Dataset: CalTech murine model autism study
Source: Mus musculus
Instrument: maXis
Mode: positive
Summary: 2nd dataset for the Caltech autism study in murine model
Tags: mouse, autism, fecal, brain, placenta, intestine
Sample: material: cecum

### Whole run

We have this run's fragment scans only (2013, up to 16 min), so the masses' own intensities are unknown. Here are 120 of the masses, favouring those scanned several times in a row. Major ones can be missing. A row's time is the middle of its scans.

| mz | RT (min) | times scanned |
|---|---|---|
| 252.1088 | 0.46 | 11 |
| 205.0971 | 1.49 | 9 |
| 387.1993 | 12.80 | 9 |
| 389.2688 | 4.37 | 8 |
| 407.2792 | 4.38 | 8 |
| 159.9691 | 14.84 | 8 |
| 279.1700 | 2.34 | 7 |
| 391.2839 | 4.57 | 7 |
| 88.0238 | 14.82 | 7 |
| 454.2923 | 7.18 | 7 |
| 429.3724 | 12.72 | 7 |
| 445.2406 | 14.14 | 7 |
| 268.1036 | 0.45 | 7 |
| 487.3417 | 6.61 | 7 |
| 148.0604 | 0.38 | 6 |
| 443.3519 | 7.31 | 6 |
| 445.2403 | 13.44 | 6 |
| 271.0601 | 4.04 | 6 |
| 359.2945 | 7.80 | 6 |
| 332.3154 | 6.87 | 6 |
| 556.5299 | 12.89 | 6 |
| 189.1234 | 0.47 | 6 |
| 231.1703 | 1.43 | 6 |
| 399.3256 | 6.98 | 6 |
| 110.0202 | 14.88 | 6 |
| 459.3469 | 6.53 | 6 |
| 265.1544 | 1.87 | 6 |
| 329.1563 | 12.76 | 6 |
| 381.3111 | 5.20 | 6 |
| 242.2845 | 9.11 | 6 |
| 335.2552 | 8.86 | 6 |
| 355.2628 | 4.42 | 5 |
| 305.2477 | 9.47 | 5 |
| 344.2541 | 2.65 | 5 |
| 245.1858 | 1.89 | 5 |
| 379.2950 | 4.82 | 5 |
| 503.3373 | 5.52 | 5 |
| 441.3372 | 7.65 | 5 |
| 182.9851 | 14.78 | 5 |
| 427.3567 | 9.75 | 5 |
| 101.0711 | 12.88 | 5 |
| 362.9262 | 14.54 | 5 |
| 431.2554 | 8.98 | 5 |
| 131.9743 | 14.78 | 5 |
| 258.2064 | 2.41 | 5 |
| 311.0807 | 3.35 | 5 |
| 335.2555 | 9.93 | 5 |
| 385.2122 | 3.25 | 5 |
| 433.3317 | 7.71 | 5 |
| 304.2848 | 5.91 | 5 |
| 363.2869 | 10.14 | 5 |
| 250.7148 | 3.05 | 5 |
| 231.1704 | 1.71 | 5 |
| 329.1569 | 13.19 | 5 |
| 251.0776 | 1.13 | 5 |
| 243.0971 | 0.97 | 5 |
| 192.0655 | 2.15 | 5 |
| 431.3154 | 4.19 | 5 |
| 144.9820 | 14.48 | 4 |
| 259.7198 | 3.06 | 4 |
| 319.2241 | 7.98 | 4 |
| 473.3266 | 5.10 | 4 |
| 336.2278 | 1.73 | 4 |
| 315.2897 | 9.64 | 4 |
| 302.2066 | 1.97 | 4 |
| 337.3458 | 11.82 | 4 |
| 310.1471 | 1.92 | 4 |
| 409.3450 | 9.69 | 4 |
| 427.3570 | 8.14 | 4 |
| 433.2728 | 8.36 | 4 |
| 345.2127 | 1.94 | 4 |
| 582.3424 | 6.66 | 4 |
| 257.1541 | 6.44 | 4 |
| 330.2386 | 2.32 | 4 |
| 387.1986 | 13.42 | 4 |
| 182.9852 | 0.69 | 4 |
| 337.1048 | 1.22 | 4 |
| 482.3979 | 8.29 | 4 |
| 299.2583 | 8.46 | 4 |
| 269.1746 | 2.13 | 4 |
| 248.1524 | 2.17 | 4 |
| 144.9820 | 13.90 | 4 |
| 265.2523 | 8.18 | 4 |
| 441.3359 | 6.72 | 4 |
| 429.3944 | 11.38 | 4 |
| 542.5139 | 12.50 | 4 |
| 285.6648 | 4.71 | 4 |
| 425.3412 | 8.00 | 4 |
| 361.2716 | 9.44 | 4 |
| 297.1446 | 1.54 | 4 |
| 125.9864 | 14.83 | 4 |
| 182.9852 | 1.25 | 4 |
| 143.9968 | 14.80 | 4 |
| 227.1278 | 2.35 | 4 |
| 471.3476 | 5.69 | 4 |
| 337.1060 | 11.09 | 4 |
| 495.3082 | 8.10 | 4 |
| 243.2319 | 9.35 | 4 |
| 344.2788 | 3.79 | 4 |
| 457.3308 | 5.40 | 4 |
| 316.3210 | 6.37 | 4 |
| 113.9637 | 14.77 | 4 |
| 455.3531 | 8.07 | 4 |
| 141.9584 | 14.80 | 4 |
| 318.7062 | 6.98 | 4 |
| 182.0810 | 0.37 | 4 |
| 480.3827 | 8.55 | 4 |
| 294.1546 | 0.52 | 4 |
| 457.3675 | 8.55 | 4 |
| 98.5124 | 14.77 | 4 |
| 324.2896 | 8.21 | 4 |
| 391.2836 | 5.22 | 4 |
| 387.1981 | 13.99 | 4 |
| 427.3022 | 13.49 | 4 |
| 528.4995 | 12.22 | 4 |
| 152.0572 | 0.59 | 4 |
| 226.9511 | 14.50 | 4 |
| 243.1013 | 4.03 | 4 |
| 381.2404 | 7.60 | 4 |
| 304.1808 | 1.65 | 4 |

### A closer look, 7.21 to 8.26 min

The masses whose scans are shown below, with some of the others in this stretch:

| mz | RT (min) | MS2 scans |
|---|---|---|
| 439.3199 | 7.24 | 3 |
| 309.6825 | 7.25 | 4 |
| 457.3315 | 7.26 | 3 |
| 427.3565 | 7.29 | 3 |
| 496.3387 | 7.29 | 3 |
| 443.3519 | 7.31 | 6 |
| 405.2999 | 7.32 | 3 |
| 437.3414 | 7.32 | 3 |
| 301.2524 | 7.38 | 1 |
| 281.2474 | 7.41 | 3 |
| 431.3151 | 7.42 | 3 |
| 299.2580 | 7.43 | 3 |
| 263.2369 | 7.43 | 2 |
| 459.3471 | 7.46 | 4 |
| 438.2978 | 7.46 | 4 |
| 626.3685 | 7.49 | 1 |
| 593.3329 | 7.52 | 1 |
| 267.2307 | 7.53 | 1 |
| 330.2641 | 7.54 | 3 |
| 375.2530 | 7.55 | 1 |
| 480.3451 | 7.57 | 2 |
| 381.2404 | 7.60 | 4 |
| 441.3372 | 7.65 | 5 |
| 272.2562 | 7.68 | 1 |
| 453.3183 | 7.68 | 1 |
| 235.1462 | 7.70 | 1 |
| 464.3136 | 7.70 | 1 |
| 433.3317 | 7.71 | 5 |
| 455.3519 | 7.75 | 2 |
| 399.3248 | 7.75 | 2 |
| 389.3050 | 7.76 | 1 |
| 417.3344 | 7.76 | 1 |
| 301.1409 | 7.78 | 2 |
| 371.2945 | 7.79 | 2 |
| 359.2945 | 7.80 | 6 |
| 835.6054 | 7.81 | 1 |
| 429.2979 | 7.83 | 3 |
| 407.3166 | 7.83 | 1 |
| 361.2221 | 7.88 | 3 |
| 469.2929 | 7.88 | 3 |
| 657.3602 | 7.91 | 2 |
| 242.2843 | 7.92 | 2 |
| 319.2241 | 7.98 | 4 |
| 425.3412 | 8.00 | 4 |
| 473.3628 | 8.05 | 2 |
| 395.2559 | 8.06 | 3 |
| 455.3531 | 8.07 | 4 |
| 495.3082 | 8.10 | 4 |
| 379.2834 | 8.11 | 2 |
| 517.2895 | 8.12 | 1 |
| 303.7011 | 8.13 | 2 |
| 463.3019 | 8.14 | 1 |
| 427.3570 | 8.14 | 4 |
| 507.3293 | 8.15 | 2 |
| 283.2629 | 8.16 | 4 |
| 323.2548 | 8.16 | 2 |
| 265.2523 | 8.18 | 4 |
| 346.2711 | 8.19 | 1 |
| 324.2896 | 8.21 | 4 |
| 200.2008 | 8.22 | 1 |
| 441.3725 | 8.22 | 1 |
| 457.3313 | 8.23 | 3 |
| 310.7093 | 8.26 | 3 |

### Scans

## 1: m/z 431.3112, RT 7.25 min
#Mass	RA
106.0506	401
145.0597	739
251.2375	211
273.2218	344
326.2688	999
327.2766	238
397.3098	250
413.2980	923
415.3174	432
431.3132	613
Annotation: Ion formula probably C22H43N2O6+.
Assigned peaks: 106.0506: C3H8NO3+; 145.0597: C5H9N2O3+; 251.2375: C17H31O+; 273.2218: C19H29O+; 326.2688: C19H36NO3+; 413.2980: C22H41N2O5+; 431.3132: precursor

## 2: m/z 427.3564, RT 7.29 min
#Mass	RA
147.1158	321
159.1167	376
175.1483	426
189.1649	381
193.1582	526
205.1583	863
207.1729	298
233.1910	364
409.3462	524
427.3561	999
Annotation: The ion is C29H47O2+. Class: Prenol lipids.
Assigned peaks: 147.1158: C11H15+; 159.1167: C12H15+; 175.1483: C13H19+; 189.1649: C14H21+; 193.1582: C13H21O+; 205.1583: C14H21O+; 207.1729: C14H23O+; 233.1910: C16H25O+; 409.3462: C29H45O+

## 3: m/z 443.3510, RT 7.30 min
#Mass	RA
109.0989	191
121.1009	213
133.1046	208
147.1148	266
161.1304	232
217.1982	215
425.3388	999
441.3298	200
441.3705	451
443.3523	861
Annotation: The ion is C29H47O3+.

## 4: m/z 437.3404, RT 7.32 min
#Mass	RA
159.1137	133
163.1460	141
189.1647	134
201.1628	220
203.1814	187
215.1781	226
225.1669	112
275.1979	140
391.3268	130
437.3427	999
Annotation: The ion is C30H45O2+.

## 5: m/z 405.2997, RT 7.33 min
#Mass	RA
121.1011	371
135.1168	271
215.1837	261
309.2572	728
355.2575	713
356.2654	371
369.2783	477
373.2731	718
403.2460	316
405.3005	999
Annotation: [M+H]+ of C25H40O4; a weak lead is methyl (3alpha)-3-hydroxy-12-oxocholan-24-oate, COC(=O)CCC(C)C1CCC2C3CCC4CC(O)CCC4(C)C3CC(=O)C12C or something close to it. Much of the strong signal is not assigned to this ion.

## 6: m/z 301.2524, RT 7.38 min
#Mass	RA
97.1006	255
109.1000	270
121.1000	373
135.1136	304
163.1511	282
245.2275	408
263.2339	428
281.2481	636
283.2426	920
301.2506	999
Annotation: Ion C21H33O+, likely [M+H]+ of C21H32O; structure open.

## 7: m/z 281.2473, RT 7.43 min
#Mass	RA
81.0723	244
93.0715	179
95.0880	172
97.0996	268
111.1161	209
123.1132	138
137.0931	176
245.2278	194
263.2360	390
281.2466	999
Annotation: The ion is C18H33O2+. A better scan would help confirm this.

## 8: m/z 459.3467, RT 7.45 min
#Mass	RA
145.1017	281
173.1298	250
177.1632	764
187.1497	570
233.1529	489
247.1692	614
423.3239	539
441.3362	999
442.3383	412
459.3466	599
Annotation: Ion C29H47O4+, likely [M+H]+ of C29H46O4; structure open. Class: Prenol lipids.
Assigned peaks: 145.1017: C11H13+; 177.1632: C13H21+; 233.1529: C15H21O2+; 247.1692: C16H23O2+; 423.3239: C29H43O2+; 441.3362: C29H45O3+; 459.3466: precursor

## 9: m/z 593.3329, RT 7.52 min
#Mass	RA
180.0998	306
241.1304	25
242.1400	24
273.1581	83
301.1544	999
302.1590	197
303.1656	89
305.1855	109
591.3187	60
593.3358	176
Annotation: Ion C33H45N4O6+, likely [M+H]+ of C33H44N4O6; structure open.
Assigned peaks: 273.1581: C16H21N2O2+; 301.1544: C17H21N2O3+; 303.1656: C12H23N4O5+; 305.1855: C17H25N2O3+; 593.3358: precursor
Ranked candidates for C33H44N4O6 [M+H]+: 0.45 Urobilinogen, CCC1=C(C)C(Cc2[nH]c(Cc3[nH]c(CC4NC(=O)C(C)=C4CC)c(C)c3CCC(=O)O)c(CCC(=O)O)c2C)NC1=O; 0.55 none of these

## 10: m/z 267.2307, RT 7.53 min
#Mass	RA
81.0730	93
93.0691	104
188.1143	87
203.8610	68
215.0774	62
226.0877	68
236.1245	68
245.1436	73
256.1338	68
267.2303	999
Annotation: Ion formula probably C17H31O2+.

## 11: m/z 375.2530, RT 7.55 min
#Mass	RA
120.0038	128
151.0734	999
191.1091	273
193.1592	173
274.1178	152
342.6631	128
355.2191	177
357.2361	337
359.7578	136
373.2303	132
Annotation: Ion formula probably C23H35O4+. Much of the strong signal is not assigned to this ion.

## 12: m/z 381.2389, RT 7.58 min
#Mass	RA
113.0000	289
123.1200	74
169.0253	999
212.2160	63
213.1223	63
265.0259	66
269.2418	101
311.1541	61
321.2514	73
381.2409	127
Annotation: Ion formula probably C18H38O6P+.
Assigned peaks: 113.0000: CH6O4P+; 169.0253: C4H10O5P+; 381.2409: precursor
Ranked candidates for C18H37O6P [M+H]+: 0.11 C=CCOCC(COCCCCCCCCCCC)OCP(=O)(O)O; 0.89 none of these

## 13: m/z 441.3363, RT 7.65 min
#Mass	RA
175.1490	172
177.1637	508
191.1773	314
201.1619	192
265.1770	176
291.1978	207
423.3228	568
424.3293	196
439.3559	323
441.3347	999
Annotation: The ion is C29H45O3+.
Assigned peaks: 175.1490: C13H19+; 177.1637: C13H21+; 201.1619: C15H21+; 423.3228: C29H43O2+; 441.3347: precursor

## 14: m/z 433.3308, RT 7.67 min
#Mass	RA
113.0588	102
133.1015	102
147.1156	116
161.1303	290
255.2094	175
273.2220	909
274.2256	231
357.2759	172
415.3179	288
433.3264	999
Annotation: The ion is C27H45O4+.
Assigned peaks: 113.0588: C6H9O2+; 133.1015: C10H13+; 147.1156: C11H15+; 255.2094: C19H27+; 273.2220: C19H29O+; 357.2759: C24H37O2+; 415.3179: C27H43O3+; 433.3264: precursor
Ranked candidates for C27H44O4 [M+H]+: 0.14 CC1COC(C2(O)OC3CC4C5CCC6CC(O)CCC6(C)C5CCC4(C)C3C2C)C1; 0.09 CC1COC2(OC3CC4C5CCC6CC(O)CCC6(C)C5CCC4(C)C3C2C)C1CO; 0.06 CC1COC2(OC3CC4C5CCC6CC(O)CCC6(C)C5CCC4(C)C3C2C)C(O)C1; 0.04 Barbourgenin, CC1C2C(CC3C4CCC5CC(O)CCC5(C)C4CCC32C)OC12CCC(CO)CO2; 0.67 none of these

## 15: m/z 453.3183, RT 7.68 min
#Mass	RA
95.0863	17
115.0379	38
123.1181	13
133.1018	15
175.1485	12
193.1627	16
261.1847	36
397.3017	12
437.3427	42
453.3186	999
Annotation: Ion formula probably C24H46NaO6+. Another ion of the same compound would help confirm this.

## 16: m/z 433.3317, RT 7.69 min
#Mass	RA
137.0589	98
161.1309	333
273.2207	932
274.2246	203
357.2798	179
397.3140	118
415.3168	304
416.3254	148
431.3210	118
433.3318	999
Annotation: The ion is C27H45O4+.
Assigned peaks: 137.0589: C8H9O2+; 161.1309: C12H17+; 273.2207: C19H29O+; 357.2798: C24H37O2+; 415.3168: C27H43O3+; 433.3318: precursor
Ranked candidates for C27H44O4 [M+H]+: 0.10 CC1COC(C2(O)OC3CC4C5CCC6CC(O)CCC6(C)C5CCC4(C)C3C2C)C1; 0.07 CC1COC2(OC3CC4C5CCC6CC(O)CCC6(C)C5CCC4(C)C3C2C)C1CO; 0.05 CC1COC2(OC3CC4C5CCC6CC(O)CCC6(C)C5CCC4(C)C3C2C)C(O)C1; 0.03 Barbourgenin, CC1C2C(CC3C4CCC5CC(O)CCC5(C)C4CCC32C)OC12CCC(CO)CO2; 0.75 none of these

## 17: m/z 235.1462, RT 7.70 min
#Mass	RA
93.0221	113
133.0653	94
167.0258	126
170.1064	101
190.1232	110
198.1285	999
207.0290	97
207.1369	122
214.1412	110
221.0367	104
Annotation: Neutral losses: CH3NO to 190.1232.

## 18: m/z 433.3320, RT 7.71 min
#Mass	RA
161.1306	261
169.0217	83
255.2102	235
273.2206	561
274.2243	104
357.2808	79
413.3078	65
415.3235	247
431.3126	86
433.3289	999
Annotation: The ion is C27H45O4+.
Assigned peaks: 255.2102: C19H27+; 273.2206: C19H29O+; 357.2808: C24H37O2+; 433.3289: precursor
Ranked candidates for C27H44O4 [M+H]+: 0.14 CC1COC(C2(O)OC3CC4C5CCC6CC(O)CCC6(C)C5CCC4(C)C3C2C)C1; 0.06 CC1COC2(OC3CC4C5CCC6CC(O)CCC6(C)C5CCC4(C)C3C2C)C(O)C1; 0.06 CC1COC2(OC3CC4C5CCC6CC(O)CCC6(C)C5CCC4(C)C3C2C)C1CO; 0.04 CC1C2C(CC3C4CCC5CC(O)CCC5(C)C4C(O)CC32C)OC12CCC(C)(C)O2; 0.04 Barbourgenin, CC1C2C(CC3C4CCC5CC(O)CCC5(C)C4CCC32C)OC12CCC(CO)CO2; 0.66 none of these

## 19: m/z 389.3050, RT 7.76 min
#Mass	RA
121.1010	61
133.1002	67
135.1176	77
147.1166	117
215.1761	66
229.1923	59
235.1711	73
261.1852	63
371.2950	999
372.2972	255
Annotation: The ion is C25H41O3+. Class: Steroids and steroid derivatives.
Assigned peaks: 121.1010: C9H13+; 133.1002: C10H13+; 135.1176: C10H15+; 147.1166: C11H15+; 261.1852: C17H25O2+; 371.2950: C25H39O2+

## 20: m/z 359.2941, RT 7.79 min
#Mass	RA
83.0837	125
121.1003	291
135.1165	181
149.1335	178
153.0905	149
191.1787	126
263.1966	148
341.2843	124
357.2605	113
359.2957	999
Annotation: The ion is C24H39O2+.
Assigned peaks: 121.1003: C9H13+; 135.1165: C10H15+; 149.1335: C11H17+; 153.0905: C9H13O2+; 191.1787: C14H23+; 341.2843: C24H37O+; 359.2957: precursor

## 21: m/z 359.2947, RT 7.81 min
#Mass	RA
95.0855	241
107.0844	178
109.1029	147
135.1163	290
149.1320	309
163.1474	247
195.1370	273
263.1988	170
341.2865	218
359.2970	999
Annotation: The ion is C24H39O2+. Class: Steroids and steroid derivatives.
Assigned peaks: 95.0855: C7H11+; 107.0844: C8H11+; 135.1163: C10H15+; 149.1320: C11H17+; 163.1474: C12H19+; 195.1370: C12H19O2+; 263.1988: C17H27O2+; 359.2970: precursor

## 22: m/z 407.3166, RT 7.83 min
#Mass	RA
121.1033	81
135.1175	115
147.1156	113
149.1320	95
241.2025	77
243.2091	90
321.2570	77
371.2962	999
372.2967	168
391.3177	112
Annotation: The ion is C25H43O4+. Class: Steroids and steroid derivatives.
Assigned peaks: 135.1175: C10H15+; 147.1156: C11H15+; 149.1320: C11H17+; 243.2091: C18H27+; 321.2570: C24H33+; 371.2962: C25H39O2+

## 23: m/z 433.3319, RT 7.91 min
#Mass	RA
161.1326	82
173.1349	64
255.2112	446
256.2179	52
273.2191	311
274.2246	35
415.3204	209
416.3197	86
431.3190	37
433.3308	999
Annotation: Ion C27H45O4+, likely [M+H]+ of C27H44O4; structure open.
Assigned peaks: 161.1326: C12H17+; 255.2112: C19H27+; 273.2191: C19H29O+; 415.3204: C27H43O3+; 433.3308: precursor

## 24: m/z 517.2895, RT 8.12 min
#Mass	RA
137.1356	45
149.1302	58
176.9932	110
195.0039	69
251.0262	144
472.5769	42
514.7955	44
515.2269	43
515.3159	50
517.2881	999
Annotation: Ion formula probably C24H47NaO8P+.

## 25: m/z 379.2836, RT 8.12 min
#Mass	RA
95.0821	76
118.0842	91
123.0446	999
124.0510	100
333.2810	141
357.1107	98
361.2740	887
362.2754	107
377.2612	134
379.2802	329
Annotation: Ion C23H39O4+, likely [M+H]+ of C23H38O4; structure open. A better scan would help confirm this.
Assigned peaks: 123.0446: C7H7O2+; 361.2740: C23H37O3+; 379.2802: precursor

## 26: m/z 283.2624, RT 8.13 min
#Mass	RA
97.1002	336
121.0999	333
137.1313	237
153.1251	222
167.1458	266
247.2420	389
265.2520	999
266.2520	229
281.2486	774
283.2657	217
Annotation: The ion is C18H35O2+.
Assigned peaks: 97.1002: C7H13+; 121.0999: C9H13+; 137.1313: C10H17+; 247.2420: C18H31+; 265.2520: C18H33O+; 283.2657: precursor

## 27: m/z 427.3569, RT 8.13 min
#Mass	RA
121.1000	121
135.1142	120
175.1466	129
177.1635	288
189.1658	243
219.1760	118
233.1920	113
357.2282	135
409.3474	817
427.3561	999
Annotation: The ion is C29H47O2+.
Assigned peaks: 121.1000: C9H13+; 175.1466: C13H19+; 177.1635: C13H21+; 409.3474: C29H45O+; 427.3561: precursor

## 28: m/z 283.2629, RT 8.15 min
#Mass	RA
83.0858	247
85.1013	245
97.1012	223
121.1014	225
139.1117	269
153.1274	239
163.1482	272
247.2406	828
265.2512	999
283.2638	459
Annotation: The ion is C18H35O2+.
Assigned peaks: 83.0858: C6H11+; 85.1013: C6H13+; 97.1012: C7H13+; 121.1014: C9H13+; 139.1117: C9H15O+; 153.1274: C10H17O+; 247.2406: C18H31+; 265.2512: C18H33O+; 283.2638: precursor

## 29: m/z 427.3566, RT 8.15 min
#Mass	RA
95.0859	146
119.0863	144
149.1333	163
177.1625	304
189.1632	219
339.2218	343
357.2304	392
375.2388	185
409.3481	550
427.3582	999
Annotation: The ion is C29H47O2+.
Assigned peaks: 95.0859: C7H11+; 119.0863: C9H11+; 149.1333: C11H17+; 177.1625: C13H21+; 189.1632: C14H21+; 409.3481: C29H45O+; 427.3582: precursor

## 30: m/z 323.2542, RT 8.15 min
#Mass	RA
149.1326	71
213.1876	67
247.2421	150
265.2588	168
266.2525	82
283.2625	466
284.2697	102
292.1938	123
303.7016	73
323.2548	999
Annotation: Ion formula probably C18H36NaO3+. A better scan would help confirm this.
Assigned peaks: 149.1326: C11H17+; 247.2421: C18H31+; 283.2625: C18H35O2+; 323.2548: precursor

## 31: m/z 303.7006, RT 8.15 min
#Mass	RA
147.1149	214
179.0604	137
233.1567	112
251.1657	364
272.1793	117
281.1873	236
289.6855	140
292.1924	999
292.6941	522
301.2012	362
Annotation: Unassigned.

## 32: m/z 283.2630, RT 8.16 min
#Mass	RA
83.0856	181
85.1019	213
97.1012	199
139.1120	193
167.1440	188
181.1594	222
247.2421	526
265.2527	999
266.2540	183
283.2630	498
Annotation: The ion is C18H35O2+. Possibly formed in the source.
Assigned peaks: 83.0856: C6H11+; 85.1019: C6H13+; 97.1012: C7H13+; 139.1120: C9H15O+; 167.1440: C11H19O+; 181.1594: C12H21O+; 247.2421: C18H31+; 265.2527: C18H33O+; 283.2630: precursor

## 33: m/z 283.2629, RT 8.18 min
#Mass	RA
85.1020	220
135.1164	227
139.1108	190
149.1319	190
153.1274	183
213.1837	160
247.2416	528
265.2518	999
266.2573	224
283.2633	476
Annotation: The ion is C18H35O2+. Possibly formed in the source.
Assigned peaks: 85.1020: C6H13+; 135.1164: C10H15+; 139.1108: C9H15O+; 149.1319: C11H17+; 153.1274: C10H17O+; 213.1837: C13H25O2+; 247.2416: C18H31+; 265.2518: C18H33O+; 283.2633: precursor

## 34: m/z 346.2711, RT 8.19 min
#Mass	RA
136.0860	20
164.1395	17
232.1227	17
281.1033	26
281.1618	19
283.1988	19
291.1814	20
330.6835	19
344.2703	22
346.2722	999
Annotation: The ion is C20H37NNaO2+. Another ion of the same compound would help confirm this.

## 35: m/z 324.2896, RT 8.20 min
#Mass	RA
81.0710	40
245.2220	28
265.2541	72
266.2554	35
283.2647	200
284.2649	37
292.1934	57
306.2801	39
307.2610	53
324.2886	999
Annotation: The ion is C20H38NO2+.
Assigned peaks: 81.0710: C6H9+; 265.2541: C18H33O+; 283.2647: C18H35O2+; 306.2801: C20H36NO+; 307.2610: C20H35O2+; 324.2886: precursor

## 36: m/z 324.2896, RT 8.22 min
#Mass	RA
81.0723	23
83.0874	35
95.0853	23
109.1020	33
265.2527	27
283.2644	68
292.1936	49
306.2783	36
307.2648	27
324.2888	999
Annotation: The ion is C20H38NO2+.
Assigned peaks: 95.0853: C7H11+; 109.1020: C8H13+; 265.2527: C18H33O+; 283.2644: C18H35O2+; 306.2783: C20H36NO+; 307.2648: C20H35O2+; 324.2888: precursor

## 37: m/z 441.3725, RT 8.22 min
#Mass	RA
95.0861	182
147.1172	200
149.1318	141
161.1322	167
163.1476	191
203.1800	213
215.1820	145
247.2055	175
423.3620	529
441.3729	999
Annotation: Level 3: C30H48O2 | [M+H]+ | Soyaspongenol C or isomer | CC1(C)C=CC2(C)CCC3(C)C(=CCC4C5(C)CCC(O)C(C)(CO)C5CCC43C)C2C1. (Lipids and lipid-like molecules > Prenol lipids).
Assigned peaks: 95.0861: C7H11+; 147.1172: C11H15+; 149.1318: C11H17+; 161.1322: C12H17+; 163.1476: C12H19+; 203.1800: C15H23+; 247.2055: C17H27O+; 423.3620: C30H47O+; 441.3729: precursor

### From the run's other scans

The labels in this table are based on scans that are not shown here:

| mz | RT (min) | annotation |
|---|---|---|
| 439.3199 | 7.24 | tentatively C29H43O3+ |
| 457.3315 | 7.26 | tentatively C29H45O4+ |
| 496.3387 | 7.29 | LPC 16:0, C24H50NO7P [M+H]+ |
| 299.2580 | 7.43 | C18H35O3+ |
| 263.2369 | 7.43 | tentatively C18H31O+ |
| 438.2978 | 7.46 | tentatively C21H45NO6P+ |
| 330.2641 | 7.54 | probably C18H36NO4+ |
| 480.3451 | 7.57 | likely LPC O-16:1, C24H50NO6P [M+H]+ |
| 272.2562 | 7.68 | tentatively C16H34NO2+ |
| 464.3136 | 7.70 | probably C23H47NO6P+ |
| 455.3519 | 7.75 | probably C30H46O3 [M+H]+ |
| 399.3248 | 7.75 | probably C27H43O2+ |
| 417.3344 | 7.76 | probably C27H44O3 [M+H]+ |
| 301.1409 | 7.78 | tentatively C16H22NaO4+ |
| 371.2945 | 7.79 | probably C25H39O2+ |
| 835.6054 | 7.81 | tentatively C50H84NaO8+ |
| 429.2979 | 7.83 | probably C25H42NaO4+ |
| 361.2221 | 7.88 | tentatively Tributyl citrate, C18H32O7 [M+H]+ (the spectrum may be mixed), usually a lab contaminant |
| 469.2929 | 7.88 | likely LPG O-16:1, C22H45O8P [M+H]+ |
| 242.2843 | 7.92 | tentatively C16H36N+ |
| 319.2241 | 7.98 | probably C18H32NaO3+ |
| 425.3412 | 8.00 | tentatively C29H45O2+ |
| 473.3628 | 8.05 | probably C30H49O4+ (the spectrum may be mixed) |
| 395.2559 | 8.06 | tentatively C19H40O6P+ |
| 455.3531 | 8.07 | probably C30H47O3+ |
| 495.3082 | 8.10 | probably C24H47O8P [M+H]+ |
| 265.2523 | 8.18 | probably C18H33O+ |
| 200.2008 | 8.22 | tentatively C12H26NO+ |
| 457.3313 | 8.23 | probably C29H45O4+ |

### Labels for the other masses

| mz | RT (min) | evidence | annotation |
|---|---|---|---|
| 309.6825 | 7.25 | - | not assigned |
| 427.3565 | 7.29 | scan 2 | C29H47O2+ |
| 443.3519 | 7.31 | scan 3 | probably C29H47O3+ |
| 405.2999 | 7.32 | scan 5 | tentatively methyl (3alpha)-3-hydroxy-12-oxocholan-24-oate or an isomer, C25H40O4 [M+H]+ (the spectrum may be mixed) |
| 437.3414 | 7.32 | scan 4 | probably C30H45O2+ |
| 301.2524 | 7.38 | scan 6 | probably C21H32O [M+H]+ |
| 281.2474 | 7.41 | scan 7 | probably C18H33O2+ |
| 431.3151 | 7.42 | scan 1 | tentatively C22H43N2O6+ |
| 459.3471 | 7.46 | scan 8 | probably C29H46O4 [M+H]+ |
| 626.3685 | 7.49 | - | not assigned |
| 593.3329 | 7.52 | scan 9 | probably C33H44N4O6 [M+H]+ |
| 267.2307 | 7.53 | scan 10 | tentatively C17H31O2+ |
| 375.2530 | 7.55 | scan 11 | tentatively C23H35O4+ (the spectrum may be mixed) |
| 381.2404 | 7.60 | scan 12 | tentatively C18H38O6P+ |
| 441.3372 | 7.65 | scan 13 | C29H45O3+ |
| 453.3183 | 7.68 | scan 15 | tentatively C24H46NaO6+ |
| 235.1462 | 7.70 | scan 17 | not assigned |
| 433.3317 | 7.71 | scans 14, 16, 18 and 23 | probably C27H44O4 [M+H]+ |
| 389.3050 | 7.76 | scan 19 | C25H41O3+ |
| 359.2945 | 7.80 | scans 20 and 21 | C24H39O2+ |
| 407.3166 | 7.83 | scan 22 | C25H43O4+ |
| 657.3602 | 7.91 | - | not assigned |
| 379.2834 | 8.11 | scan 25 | probably C23H38O4 [M+H]+ |
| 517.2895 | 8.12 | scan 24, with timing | probably [M+Na]+ of the molecule that gives 495.3082 (C24H47O8P) |
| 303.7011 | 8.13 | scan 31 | not assigned |
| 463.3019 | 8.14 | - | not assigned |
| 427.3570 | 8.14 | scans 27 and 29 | C29H47O2+ |
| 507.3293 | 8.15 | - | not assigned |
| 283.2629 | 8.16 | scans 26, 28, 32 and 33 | C18H35O2+ |
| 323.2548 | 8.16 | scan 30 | tentatively C18H36NaO3+ |
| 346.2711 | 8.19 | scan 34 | probably C20H37NNaO2+ |
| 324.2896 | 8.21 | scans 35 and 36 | C20H38NO2+ |
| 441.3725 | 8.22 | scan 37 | tentatively Soyaspongenol C or an isomer, C30H48O2 [M+H]+ |
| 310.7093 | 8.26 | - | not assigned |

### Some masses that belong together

- At 8.10 min, 2 masses probably come from one molecule, C24H47O8P: 495.3082 [M+H]+ and 517.2895 [M+Na]+.